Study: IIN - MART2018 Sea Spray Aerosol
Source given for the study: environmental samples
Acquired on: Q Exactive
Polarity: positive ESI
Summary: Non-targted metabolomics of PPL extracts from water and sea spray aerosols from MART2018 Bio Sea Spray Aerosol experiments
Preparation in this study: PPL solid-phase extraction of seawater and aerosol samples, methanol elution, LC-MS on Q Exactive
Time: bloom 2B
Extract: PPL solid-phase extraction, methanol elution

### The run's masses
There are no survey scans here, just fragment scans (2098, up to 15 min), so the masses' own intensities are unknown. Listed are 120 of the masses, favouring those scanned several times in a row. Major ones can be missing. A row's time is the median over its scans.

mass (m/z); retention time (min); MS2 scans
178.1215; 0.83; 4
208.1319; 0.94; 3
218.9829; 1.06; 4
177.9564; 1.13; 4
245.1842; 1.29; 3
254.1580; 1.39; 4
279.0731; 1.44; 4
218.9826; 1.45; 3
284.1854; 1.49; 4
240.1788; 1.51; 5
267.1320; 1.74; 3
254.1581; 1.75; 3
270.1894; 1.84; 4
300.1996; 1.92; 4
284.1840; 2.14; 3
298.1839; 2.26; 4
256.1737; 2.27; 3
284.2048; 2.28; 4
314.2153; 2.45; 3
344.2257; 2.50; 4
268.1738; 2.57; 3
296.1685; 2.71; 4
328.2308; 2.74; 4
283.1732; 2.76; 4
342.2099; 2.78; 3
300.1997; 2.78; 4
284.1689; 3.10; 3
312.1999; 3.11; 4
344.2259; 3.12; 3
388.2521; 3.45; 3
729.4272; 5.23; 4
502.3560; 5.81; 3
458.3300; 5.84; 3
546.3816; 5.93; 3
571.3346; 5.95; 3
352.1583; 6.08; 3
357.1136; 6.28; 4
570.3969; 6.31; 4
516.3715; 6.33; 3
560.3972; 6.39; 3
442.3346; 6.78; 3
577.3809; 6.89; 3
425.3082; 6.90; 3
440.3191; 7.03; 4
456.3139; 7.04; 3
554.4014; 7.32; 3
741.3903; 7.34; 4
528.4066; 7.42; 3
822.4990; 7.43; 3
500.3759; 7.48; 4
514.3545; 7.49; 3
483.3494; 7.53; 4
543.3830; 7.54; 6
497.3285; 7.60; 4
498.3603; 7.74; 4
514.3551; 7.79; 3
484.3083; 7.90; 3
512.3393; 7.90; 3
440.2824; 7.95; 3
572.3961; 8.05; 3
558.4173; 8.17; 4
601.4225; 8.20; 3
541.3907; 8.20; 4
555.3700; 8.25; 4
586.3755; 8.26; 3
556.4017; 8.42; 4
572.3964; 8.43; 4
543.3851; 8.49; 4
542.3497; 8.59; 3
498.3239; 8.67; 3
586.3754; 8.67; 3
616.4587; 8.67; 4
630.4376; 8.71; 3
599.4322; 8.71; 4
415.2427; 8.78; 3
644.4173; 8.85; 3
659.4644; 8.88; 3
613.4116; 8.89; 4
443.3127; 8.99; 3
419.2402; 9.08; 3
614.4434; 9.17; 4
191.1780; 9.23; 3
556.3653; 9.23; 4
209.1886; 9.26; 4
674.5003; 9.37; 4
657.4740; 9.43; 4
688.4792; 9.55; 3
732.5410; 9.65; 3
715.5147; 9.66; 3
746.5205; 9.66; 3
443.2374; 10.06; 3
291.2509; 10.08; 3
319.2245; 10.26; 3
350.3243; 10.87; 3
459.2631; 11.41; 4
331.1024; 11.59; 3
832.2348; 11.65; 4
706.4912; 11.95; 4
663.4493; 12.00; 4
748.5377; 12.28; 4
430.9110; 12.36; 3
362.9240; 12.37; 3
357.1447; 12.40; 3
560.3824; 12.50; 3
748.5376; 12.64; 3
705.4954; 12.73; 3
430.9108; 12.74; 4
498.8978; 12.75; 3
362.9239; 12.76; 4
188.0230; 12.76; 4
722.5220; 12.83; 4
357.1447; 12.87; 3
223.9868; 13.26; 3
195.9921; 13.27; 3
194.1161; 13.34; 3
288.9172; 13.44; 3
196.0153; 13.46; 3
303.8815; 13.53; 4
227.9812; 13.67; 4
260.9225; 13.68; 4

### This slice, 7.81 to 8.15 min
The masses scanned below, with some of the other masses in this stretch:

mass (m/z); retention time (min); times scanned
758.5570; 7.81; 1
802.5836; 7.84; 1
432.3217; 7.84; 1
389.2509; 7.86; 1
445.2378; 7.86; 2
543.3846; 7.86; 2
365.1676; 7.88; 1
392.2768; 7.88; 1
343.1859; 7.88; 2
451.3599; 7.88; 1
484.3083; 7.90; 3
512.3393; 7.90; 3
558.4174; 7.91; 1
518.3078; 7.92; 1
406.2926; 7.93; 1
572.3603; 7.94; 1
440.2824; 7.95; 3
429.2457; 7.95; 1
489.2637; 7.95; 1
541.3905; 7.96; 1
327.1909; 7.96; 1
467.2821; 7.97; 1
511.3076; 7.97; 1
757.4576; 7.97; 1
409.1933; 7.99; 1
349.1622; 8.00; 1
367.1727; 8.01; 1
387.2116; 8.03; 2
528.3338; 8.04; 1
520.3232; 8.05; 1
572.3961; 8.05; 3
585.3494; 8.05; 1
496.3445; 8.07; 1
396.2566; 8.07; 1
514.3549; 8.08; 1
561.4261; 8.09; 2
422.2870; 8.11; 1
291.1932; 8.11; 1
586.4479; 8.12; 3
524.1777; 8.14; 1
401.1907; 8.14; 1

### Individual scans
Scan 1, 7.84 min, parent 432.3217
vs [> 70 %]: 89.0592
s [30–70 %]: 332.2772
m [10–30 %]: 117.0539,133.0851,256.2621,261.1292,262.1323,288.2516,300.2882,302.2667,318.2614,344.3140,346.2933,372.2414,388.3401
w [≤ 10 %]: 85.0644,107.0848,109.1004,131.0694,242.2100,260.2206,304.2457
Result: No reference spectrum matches. Formula: undetermined. By mass alone: 133.0851 C6H13O3+, 131.0694 C6H11O3+, 117.0539 C5H9O3+, 109.1004 C8H13+, 107.0848 C8H11+, 89.0592 C4H9O2+, 85.0644 C5H9O+.

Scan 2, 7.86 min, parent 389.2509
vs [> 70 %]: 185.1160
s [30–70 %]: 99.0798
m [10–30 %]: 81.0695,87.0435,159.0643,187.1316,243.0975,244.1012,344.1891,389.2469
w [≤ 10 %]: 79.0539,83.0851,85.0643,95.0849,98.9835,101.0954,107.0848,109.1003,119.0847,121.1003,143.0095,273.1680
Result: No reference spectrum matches. Formula candidates: C20H37O7+ 0.44. By mass alone: 159.0643 C7H11O4+, 119.0847 C9H11+, 109.1003 C8H13+, 107.0848 C8H11+, 99.0798 C6H11O+, 95.0849 C7H11+, 87.0435 C4H7O2+, 83.0851 C6H11+, 81.0695 C6H9+, 79.0539 C6H7+.

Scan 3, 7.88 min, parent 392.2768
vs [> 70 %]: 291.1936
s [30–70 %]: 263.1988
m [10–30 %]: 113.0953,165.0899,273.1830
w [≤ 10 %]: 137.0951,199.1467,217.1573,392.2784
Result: Tentative composition C23H38NO4+. (p = 0.65).
Peaks:
  113.0953 C7H13O+
  137.0951 C9H13O+
  165.0899 C10H13O2+
  199.1467 C15H19+
  217.1573 C15H21O+
  263.1988 C17H27O2+
  273.1830 C18H25O2+
  291.1936 C18H27O3+
  392.2784 C23H38NO4+ precursor

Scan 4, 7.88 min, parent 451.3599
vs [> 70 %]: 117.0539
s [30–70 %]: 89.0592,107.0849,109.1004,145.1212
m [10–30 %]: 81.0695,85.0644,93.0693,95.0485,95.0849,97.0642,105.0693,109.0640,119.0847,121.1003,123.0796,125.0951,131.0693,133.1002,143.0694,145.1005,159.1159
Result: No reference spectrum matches. Formula candidates: C24H51O7+ 0.85. If right, neutral C24H50O7, [M+H]+. If C24H51O7+: peaks explained: 159.1159 C12H15+, 145.1212 C8H17O2+, 145.1005 C11H13+, 143.0694 C7H11O3+, 133.1002 C10H13+, 131.0693 C6H11O3+, 125.0951 C8H13O+, 123.0796 C8H11O+, 121.1003 C9H13+, 119.0847 C9H11+, 117.0539 C5H9O3+, 109.1004 C8H13+, 109.0640 C7H9O+, 107.0849 C8H11+, 105.0693 C8H9+, 97.0642 C6H9O+, 95.0849 C7H11+, 95.0485 C6H7O+, 93.0693 C7H9+, 85.0644 C5H9O+, 81.0695 C6H9+.

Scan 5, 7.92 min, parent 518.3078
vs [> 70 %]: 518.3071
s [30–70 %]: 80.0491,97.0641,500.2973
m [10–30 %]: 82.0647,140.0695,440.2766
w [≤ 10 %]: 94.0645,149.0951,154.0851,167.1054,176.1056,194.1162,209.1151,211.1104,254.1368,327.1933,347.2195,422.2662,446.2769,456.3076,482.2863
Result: Composition C29H44NO7+; not identified further. (p = 0.98).
Peaks:
  80.0491 C5H6N+
  82.0647 C5H8N+
  94.0645 C6H8N+
  97.0641 C6H9O+
  140.0695 C7H10NO2+
  149.0951 C10H13O+
  154.0851 C8H12NO2+
  167.1054 C10H15O2+
  176.1056 C11H14NO+
  194.1162 C11H16NO2+
  209.1151 C12H17O3+
  211.1104 C15H15O+
  254.1368 C13H20NO4+
  327.1933 C21H27O3+
  347.2195 C21H31O4+
  422.2662 C27H36NO3+
  440.2766 C27H38NO4+
  456.3076 C28H42NO4+
  482.2863 C29H40NO5+
  500.2973 C29H42NO6+
  518.3071 C29H44NO7+ precursor

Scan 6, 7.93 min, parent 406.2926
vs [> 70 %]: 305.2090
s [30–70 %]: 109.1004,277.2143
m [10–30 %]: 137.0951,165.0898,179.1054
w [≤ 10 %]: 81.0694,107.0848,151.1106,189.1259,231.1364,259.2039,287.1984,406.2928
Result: Composition C24H40NO4+; not identified further. (p = 0.94).
Peaks:
  81.0694 C6H9+
  107.0848 C8H11+
  109.1004 C8H13+
  137.0951 C9H13O+
  151.1106 C10H15O+
  165.0898 C10H13O2+
  179.1054 C11H15O2+
  189.1259 C13H17O+
  231.1364 C15H19O2+
  259.2039 C18H27O+
  277.2143 C18H29O2+
  287.1984 C19H27O2+
  305.2090 C19H29O3+
  406.2928 C24H40NO4+ precursor

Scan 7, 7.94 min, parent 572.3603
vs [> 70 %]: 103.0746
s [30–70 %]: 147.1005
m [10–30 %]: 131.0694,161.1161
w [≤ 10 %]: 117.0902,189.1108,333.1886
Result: C26H54NO12+; most likely C26H50O12 as [M+NH4]+. No structure assigned. (p = 0.98).
Peaks:
  103.0746 C5H11O2+
  117.0902 C6H13O2+
  131.0694 C6H11O3+
  147.1005 C7H15O3+
  161.1161 C8H17O3+
  189.1108 C9H17O4+
Possible structures for C26H50O12 [M+NH4]+ (probability):
  12% C#CCOCCOCCOCCOCCOCCOCCOCCOCCOCCOCCOCCOC
  88% not listed

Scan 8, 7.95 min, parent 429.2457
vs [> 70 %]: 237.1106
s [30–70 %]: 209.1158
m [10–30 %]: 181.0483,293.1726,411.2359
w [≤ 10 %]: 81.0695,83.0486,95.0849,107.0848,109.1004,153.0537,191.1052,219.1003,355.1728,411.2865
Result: Composition C22H37O8+; not identified further. (p = 0.97).
Peaks:
  81.0695 C6H9+
  83.0486 C5H7O+
  95.0849 C7H11+
  107.0848 C8H11+
  109.1004 C8H13+
  153.0537 C8H9O3+
  181.0483 C9H9O4+
  191.1052 C12H15O2+
  209.1158 C12H17O3+
  219.1003 C13H15O3+
  237.1106 C13H17O4+
  293.1726 C17H25O4+
  355.1728 C18H27O7+
  411.2359 C22H35O7+

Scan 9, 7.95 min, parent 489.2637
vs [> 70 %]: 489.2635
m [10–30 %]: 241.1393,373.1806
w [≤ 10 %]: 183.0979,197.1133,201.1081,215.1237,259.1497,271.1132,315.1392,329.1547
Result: C22H42NaO10+; most likely C22H42O10 as [M+Na]+. No structure assigned. (p = 0.87).
Peaks:
  183.0979 C8H16NaO3+
  197.1133 C9H18NaO3+
  201.1081 C8H18NaO4+
  215.1237 C9H20NaO4+
  241.1393 C11H22NaO4+
  259.1497 C11H24NaO5+
  271.1132 C11H20NaO6+
  315.1392 C13H24NaO7+
  329.1547 C14H26NaO7+
  373.1806 C16H30NaO8+
  489.2635 C22H42NaO10+ precursor

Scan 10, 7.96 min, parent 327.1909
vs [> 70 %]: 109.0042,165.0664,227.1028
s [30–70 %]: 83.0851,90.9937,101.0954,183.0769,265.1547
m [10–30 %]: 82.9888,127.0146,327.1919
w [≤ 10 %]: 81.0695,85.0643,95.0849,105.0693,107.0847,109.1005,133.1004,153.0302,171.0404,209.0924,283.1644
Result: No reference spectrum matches. Formula candidates: C14H32O6P+ 0.33; C19H28NaO3+ 0.10. By mass alone: 101.0954 C6H13O+, 83.0851 C6H11+.

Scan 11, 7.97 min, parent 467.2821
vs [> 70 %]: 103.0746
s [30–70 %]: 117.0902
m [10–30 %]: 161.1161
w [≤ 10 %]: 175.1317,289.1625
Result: Appears at about the same time as scan 9, and the two masses fit one molecule, C22H42O10, as [M+Na]+ there and [M+H]+ here. So this ion is probably C22H43O10+.
Peaks:
  103.0746 C5H11O2+
  117.0902 C6H13O2+
  161.1161 C8H17O3+
  175.1317 C9H19O3+
  289.1625 C14H25O6+

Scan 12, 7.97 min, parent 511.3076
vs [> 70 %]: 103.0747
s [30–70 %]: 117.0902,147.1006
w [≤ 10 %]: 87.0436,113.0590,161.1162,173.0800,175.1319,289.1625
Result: C24H47O11+; most likely C24H46O11 as [M+H]+. No structure assigned. (p = 0.86).
Peaks:
  87.0436 C4H7O2+
  103.0747 C5H11O2+
  113.0590 C6H9O2+
  117.0902 C6H13O2+
  147.1006 C7H15O3+
  161.1162 C8H17O3+
  173.0800 C8H13O4+
  175.1319 C9H19O3+
  289.1625 C14H25O6+

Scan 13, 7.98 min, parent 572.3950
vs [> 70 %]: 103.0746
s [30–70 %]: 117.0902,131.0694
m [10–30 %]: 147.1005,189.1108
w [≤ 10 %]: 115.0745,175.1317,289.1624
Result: C27H58NO11+; most likely C27H54O11 as [M+NH4]+. No structure assigned. (p = 0.94). Class: Organooxygen compounds.
Peaks:
  103.0746 C5H11O2+
  115.0745 C6H11O2+
  117.0902 C6H13O2+
  131.0694 C6H11O3+
  147.1005 C7H15O3+
  175.1317 C9H19O3+
  189.1108 C9H17O4+
  289.1624 C14H25O6+
Possible structures for C27H54O11 [M+NH4]+ (probability):
  21% CC(O)COC(C)COC(C)COC(C)COC(C)COC(C)COC(C)COC(C)COC(C)C(=O)O (in silico)
  6% CC(O)COC(C)COC(C)COC(C)C(=O)OC(C)COC(C)COC(C)COC(C)COC(C)CO
  4% CC(O)COC(C)COC(C)COC(C)COC(C)COC(C)COC(C)COC(C)COCCC(=O)O
  69% not listed

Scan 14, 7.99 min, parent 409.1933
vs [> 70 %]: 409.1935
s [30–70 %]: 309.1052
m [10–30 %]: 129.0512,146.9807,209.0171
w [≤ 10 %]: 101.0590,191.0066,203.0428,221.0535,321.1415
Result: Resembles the [M+Na]+ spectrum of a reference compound (CCCCOCCOP(=O)(OCCOCCCC)OCCOCCC(C)O, m/z 437.2275); the precursor differs by -C2H4. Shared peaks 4, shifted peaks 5. Formula C16H35O8P, [M+Na]+. The scaffold is a hypothesis.
Peaks:
  129.0512 C4H10NaO3+
  146.9807 C2H5NaO4P+
  191.0066 C4H9NaO5P+
  203.0428 C6H13NaO4P+
  209.0171 C4H11NaO6P+
  221.0535 C6H15NaO5P+
  309.1052 C10H23NaO7P+
  321.1415 C12H27NaO6P+
  409.1935 C16H35NaO8P+ precursor

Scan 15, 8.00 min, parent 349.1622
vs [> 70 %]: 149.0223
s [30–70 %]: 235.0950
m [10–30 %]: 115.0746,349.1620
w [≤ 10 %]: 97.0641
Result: Composition C19H25O6+; not identified further. (p = 0.99).
Peaks:
  97.0641 C6H9O+
  115.0746 C6H11O2+
  149.0223 C8H5O3+
  235.0950 C13H15O4+
  349.1620 C19H25O6+ precursor

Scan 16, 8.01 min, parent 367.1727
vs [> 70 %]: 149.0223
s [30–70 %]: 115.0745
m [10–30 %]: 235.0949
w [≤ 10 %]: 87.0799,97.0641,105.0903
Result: C19H27O7+; most likely C19H26O7 as [M+H]+. No structure assigned. (p = 0.95).
Peaks:
  87.0799 C5H11O+
  97.0641 C6H9O+
  105.0903 C5H13O2+
  115.0745 C6H11O2+
  149.0223 C8H5O3+
  235.0949 C13H15O4+

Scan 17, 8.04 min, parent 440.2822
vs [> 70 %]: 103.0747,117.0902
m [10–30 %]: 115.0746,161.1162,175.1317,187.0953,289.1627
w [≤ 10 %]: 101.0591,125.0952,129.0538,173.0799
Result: C20H42NO9+; most likely C20H38O9 as [M+NH4]+. No structure assigned. (p = 0.96).
Peaks:
  101.0591 C5H9O2+
  103.0747 C5H11O2+
  115.0746 C6H11O2+
  117.0902 C6H13O2+
  125.0952 C8H13O+
  129.0538 C6H9O3+
  161.1162 C8H17O3+
  173.0799 C8H13O4+
  175.1317 C9H19O3+
  187.0953 C9H15O4+

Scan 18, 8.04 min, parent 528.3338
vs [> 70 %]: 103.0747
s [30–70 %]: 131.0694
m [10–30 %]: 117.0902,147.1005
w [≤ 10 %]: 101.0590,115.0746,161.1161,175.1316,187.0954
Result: Elutes with scan 12, and the two masses fit one molecule, C24H46O11, as [M+H]+ there and [M+NH4]+ here. So this ion is probably C24H50NO11+.
Peaks:
  101.0590 C5H9O2+
  103.0747 C5H11O2+
  115.0746 C6H11O2+
  117.0902 C6H13O2+
  131.0694 C6H11O3+
  147.1005 C7H15O3+
  161.1161 C8H17O3+
  175.1316 C9H19O3+
  187.0954 C9H15O4+

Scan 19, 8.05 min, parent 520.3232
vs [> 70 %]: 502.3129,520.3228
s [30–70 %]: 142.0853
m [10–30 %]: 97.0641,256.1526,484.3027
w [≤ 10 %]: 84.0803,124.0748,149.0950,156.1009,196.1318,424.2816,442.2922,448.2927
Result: Composition C29H46NO7+; not identified further. (p = 0.93).
Peaks:
  84.0803 C5H10N+
  97.0641 C6H9O+
  124.0748 C7H10NO+
  142.0853 C7H12NO2+
  149.0950 C10H13O+
  156.1009 C8H14NO2+
  196.1318 C11H18NO2+
  256.1526 C13H22NO4+
  424.2816 C27H38NO3+
  442.2922 C27H40NO4+
  484.3027 C29H42NO5+
  502.3129 C29H44NO6+
  520.3228 C29H46NO7+ precursor

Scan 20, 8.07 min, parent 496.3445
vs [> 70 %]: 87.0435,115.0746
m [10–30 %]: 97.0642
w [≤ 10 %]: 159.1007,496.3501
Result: C24H50NO9+; most likely C24H46O9 as [M+NH4]+. No structure assigned. (p = 0.95).
Peaks:
  87.0435 C4H7O2+
  97.0642 C6H9O+
  115.0746 C6H11O2+
  159.1007 C8H15O3+
  496.3501 C24H50NO9+ precursor

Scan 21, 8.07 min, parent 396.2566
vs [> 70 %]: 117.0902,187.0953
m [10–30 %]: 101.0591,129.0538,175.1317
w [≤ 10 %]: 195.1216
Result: C18H38NO8+; most likely C18H34O8 as [M+NH4]+. No structure assigned. (p = 0.94).
Peaks:
  101.0591 C5H9O2+
  117.0902 C6H13O2+
  129.0538 C6H9O3+
  175.1317 C9H19O3+
  187.0953 C9H15O4+
  195.1216 C8H19O5+

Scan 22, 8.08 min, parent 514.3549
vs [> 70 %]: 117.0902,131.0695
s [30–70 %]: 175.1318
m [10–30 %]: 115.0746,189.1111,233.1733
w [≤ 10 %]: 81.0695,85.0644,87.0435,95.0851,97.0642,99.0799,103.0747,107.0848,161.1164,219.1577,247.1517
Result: C24H52NO10+; most likely C24H48O10 as [M+NH4]+. No structure assigned. (p = 0.98).
Peaks:
  81.0695 C6H9+
  85.0644 C5H9O+
  87.0435 C4H7O2+
  95.0851 C7H11+
  97.0642 C6H9O+
  99.0799 C6H11O+
  103.0747 C5H11O2+
  107.0848 C8H11+
  115.0746 C6H11O2+
  117.0902 C6H13O2+
  131.0695 C6H11O3+
  161.1164 C8H17O3+
  175.1318 C9H19O3+
  189.1111 C9H17O4+
  219.1577 C11H23O4+
  233.1733 C12H25O4+
  247.1517 C12H23O5+
Possible structures for C24H48O10 [M+NH4]+ (probability):
  12% CC(O)COC(C)COC(C)COC(C)COC(C)COC(C)COC(C)COC(C)C(=O)O (in silico)
  7% CC(O)COC(C)COC(C)COC(C)C(=O)OC(C)COC(C)COC(C)COC(C)CO
  5% CC(O)COC(C)COC(C)COC(C)COC(C)COC(C)COC(C)COCCC(=O)O
  76% not listed

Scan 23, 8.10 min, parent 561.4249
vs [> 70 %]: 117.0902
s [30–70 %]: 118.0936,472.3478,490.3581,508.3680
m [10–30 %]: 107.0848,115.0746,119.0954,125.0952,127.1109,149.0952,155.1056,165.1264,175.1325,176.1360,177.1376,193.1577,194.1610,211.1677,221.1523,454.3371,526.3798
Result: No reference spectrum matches. Formula: undetermined. By mass alone: 165.1264 C11H17O+, 155.1056 C9H15O2+, 149.0952 C10H13O+, 127.1109 C8H15O+, 125.0952 C8H13O+, 117.0902 C6H13O2+, 115.0746 C6H11O2+, 107.0848 C8H11+.

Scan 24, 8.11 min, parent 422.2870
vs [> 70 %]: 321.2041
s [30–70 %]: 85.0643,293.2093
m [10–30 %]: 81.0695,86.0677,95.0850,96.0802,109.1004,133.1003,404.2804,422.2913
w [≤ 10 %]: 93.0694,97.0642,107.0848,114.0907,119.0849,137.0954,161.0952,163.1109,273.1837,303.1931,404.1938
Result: Composition C24H40NO5+; not identified further. (p = 0.96).
Peaks:
  81.0695 C6H9+
  85.0643 C5H9O+
  93.0694 C7H9+
  95.0850 C7H11+
  96.0802 C6H10N+
  97.0642 C6H9O+
  107.0848 C8H11+
  109.1004 C8H13+
  114.0907 C6H12NO+
  119.0849 C9H11+
  133.1003 C10H13+
  137.0954 C9H13O+
  161.0952 C11H13O+
  163.1109 C11H15O+
  273.1837 C18H25O2+
  293.2093 C18H29O3+
  303.1931 C19H27O3+
  321.2041 C19H29O4+
  422.2913 C24H40NO5+ precursor

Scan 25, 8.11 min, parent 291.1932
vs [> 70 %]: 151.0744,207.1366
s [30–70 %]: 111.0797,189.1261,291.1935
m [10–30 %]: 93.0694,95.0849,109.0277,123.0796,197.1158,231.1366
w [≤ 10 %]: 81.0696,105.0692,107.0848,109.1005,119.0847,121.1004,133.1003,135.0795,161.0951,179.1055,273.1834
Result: Composition C18H27O3+; not identified further. (p = 0.99).
Peaks:
  81.0696 C6H9+
  93.0694 C7H9+
  95.0849 C7H11+
  105.0692 C8H9+
  107.0848 C8H11+
  109.0277 C6H5O2+
  109.1005 C8H13+
  111.0797 C7H11O+
  119.0847 C9H11+
  121.1004 C9H13+
  123.0796 C8H11O+
  133.1003 C10H13+
  135.0795 C9H11O+
  151.0744 C9H11O2+
  161.0951 C11H13O+
  179.1055 C11H15O2+
  189.1261 C13H17O+
  197.1158 C11H17O3+
  207.1366 C13H19O2+
  231.1366 C15H19O2+
  273.1834 C18H25O2+
  291.1935 C18H27O3+ precursor

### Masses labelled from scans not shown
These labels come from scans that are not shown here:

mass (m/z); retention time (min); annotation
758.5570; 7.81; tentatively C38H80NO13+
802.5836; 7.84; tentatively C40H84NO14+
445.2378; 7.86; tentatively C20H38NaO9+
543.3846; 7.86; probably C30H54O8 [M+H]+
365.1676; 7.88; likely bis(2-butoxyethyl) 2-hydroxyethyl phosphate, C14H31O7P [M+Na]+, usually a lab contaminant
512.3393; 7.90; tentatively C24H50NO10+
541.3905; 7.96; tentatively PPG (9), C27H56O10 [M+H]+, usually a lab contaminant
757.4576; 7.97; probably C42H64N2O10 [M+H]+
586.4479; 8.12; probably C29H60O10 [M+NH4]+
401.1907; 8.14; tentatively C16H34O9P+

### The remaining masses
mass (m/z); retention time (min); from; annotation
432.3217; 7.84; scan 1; not assigned
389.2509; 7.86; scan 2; not assigned
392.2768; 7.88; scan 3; tentatively C23H38NO4+
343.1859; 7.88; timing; probably [M+H]+ of the molecule that gives 365.1676 (likely bis(2-butoxyethyl) 2-hydroxyethyl phosphate), usually a lab contaminant
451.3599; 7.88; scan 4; not assigned
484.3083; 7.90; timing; probably [M+NH4]+ of the molecule that gives 467.2821 (C22H42O10)
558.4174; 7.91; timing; probably [M+NH4]+ of the molecule that gives 541.3905 (tentatively PPG (9)), usually a lab contaminant
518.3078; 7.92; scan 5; C29H44NO7+
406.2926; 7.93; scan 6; C24H40NO4+
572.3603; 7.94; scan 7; probably C26H50O12 [M+NH4]+, in a PEG-type series, so probably a contaminant
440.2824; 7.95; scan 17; probably C20H38O9 [M+NH4]+, in a PEG-type series, so probably a contaminant
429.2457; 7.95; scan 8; C22H37O8+
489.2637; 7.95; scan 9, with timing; probably [M+Na]+ of the molecule that gives 467.2821 (C22H42O10)
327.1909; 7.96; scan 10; not assigned
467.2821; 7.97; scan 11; probably C22H42O10 [M+H]+
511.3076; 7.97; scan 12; probably C24H46O11 [M+H]+
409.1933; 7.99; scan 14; probably C16H35O8P [M+Na]+
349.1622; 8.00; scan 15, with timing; probably [M+H-H2O]+ of the molecule that gives 367.1727 (C19H26O7)
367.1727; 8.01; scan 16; probably C19H26O7 [M+H]+
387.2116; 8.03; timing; probably [M+H]+ of the molecule that gives 409.1933 (C16H35O8P)
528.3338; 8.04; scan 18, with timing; probably [M+NH4]+ of the molecule that gives 511.3076 (C24H46O11)
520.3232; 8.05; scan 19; C29H46NO7+
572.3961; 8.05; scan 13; probably C27H54O11 [M+NH4]+
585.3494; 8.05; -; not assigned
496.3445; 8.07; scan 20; probably C24H46O9 [M+NH4]+
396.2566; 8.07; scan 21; probably C18H34O8 [M+NH4]+, in a PEG-type series, so probably a contaminant
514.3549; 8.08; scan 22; probably C24H48O10 [M+NH4]+
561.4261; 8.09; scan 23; not assigned
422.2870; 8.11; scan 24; C24H40NO5+
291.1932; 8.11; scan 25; C18H27O3+
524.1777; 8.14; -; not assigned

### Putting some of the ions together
- At 7.88 min, 2 masses probably come from one molecule, likely bis(2-butoxyethyl) 2-hydroxyethyl phosphate (C14H31O7P), usually a lab contaminant: 365.1676 [M+Na]+ and 343.1859 [M+H]+.
- At 7.96 min, 2 masses probably come from one molecule, tentatively PPG (9) (C27H56O10), usually a lab contaminant: 541.3905 [M+H]+ and 558.4174 [M+NH4]+.
- At 7.97 min, 3 masses probably come from one molecule, C22H42O10: 467.2821 [M+H]+, 489.2637 [M+Na]+ and 484.3083 [M+NH4]+.
- At 7.97 min, 2 masses probably come from one molecule, C24H46O11: 511.3076 [M+H]+ and 528.3338 [M+NH4]+.
- At 7.99 min, 2 masses probably come from one molecule, C16H35O8P: 409.1933 [M+Na]+ and 387.2116 [M+H]+.
- At 8.01 min, 2 masses probably come from one molecule, C19H26O7: 367.1727 [M+H]+ and 349.1622 [M+H-H2O]+.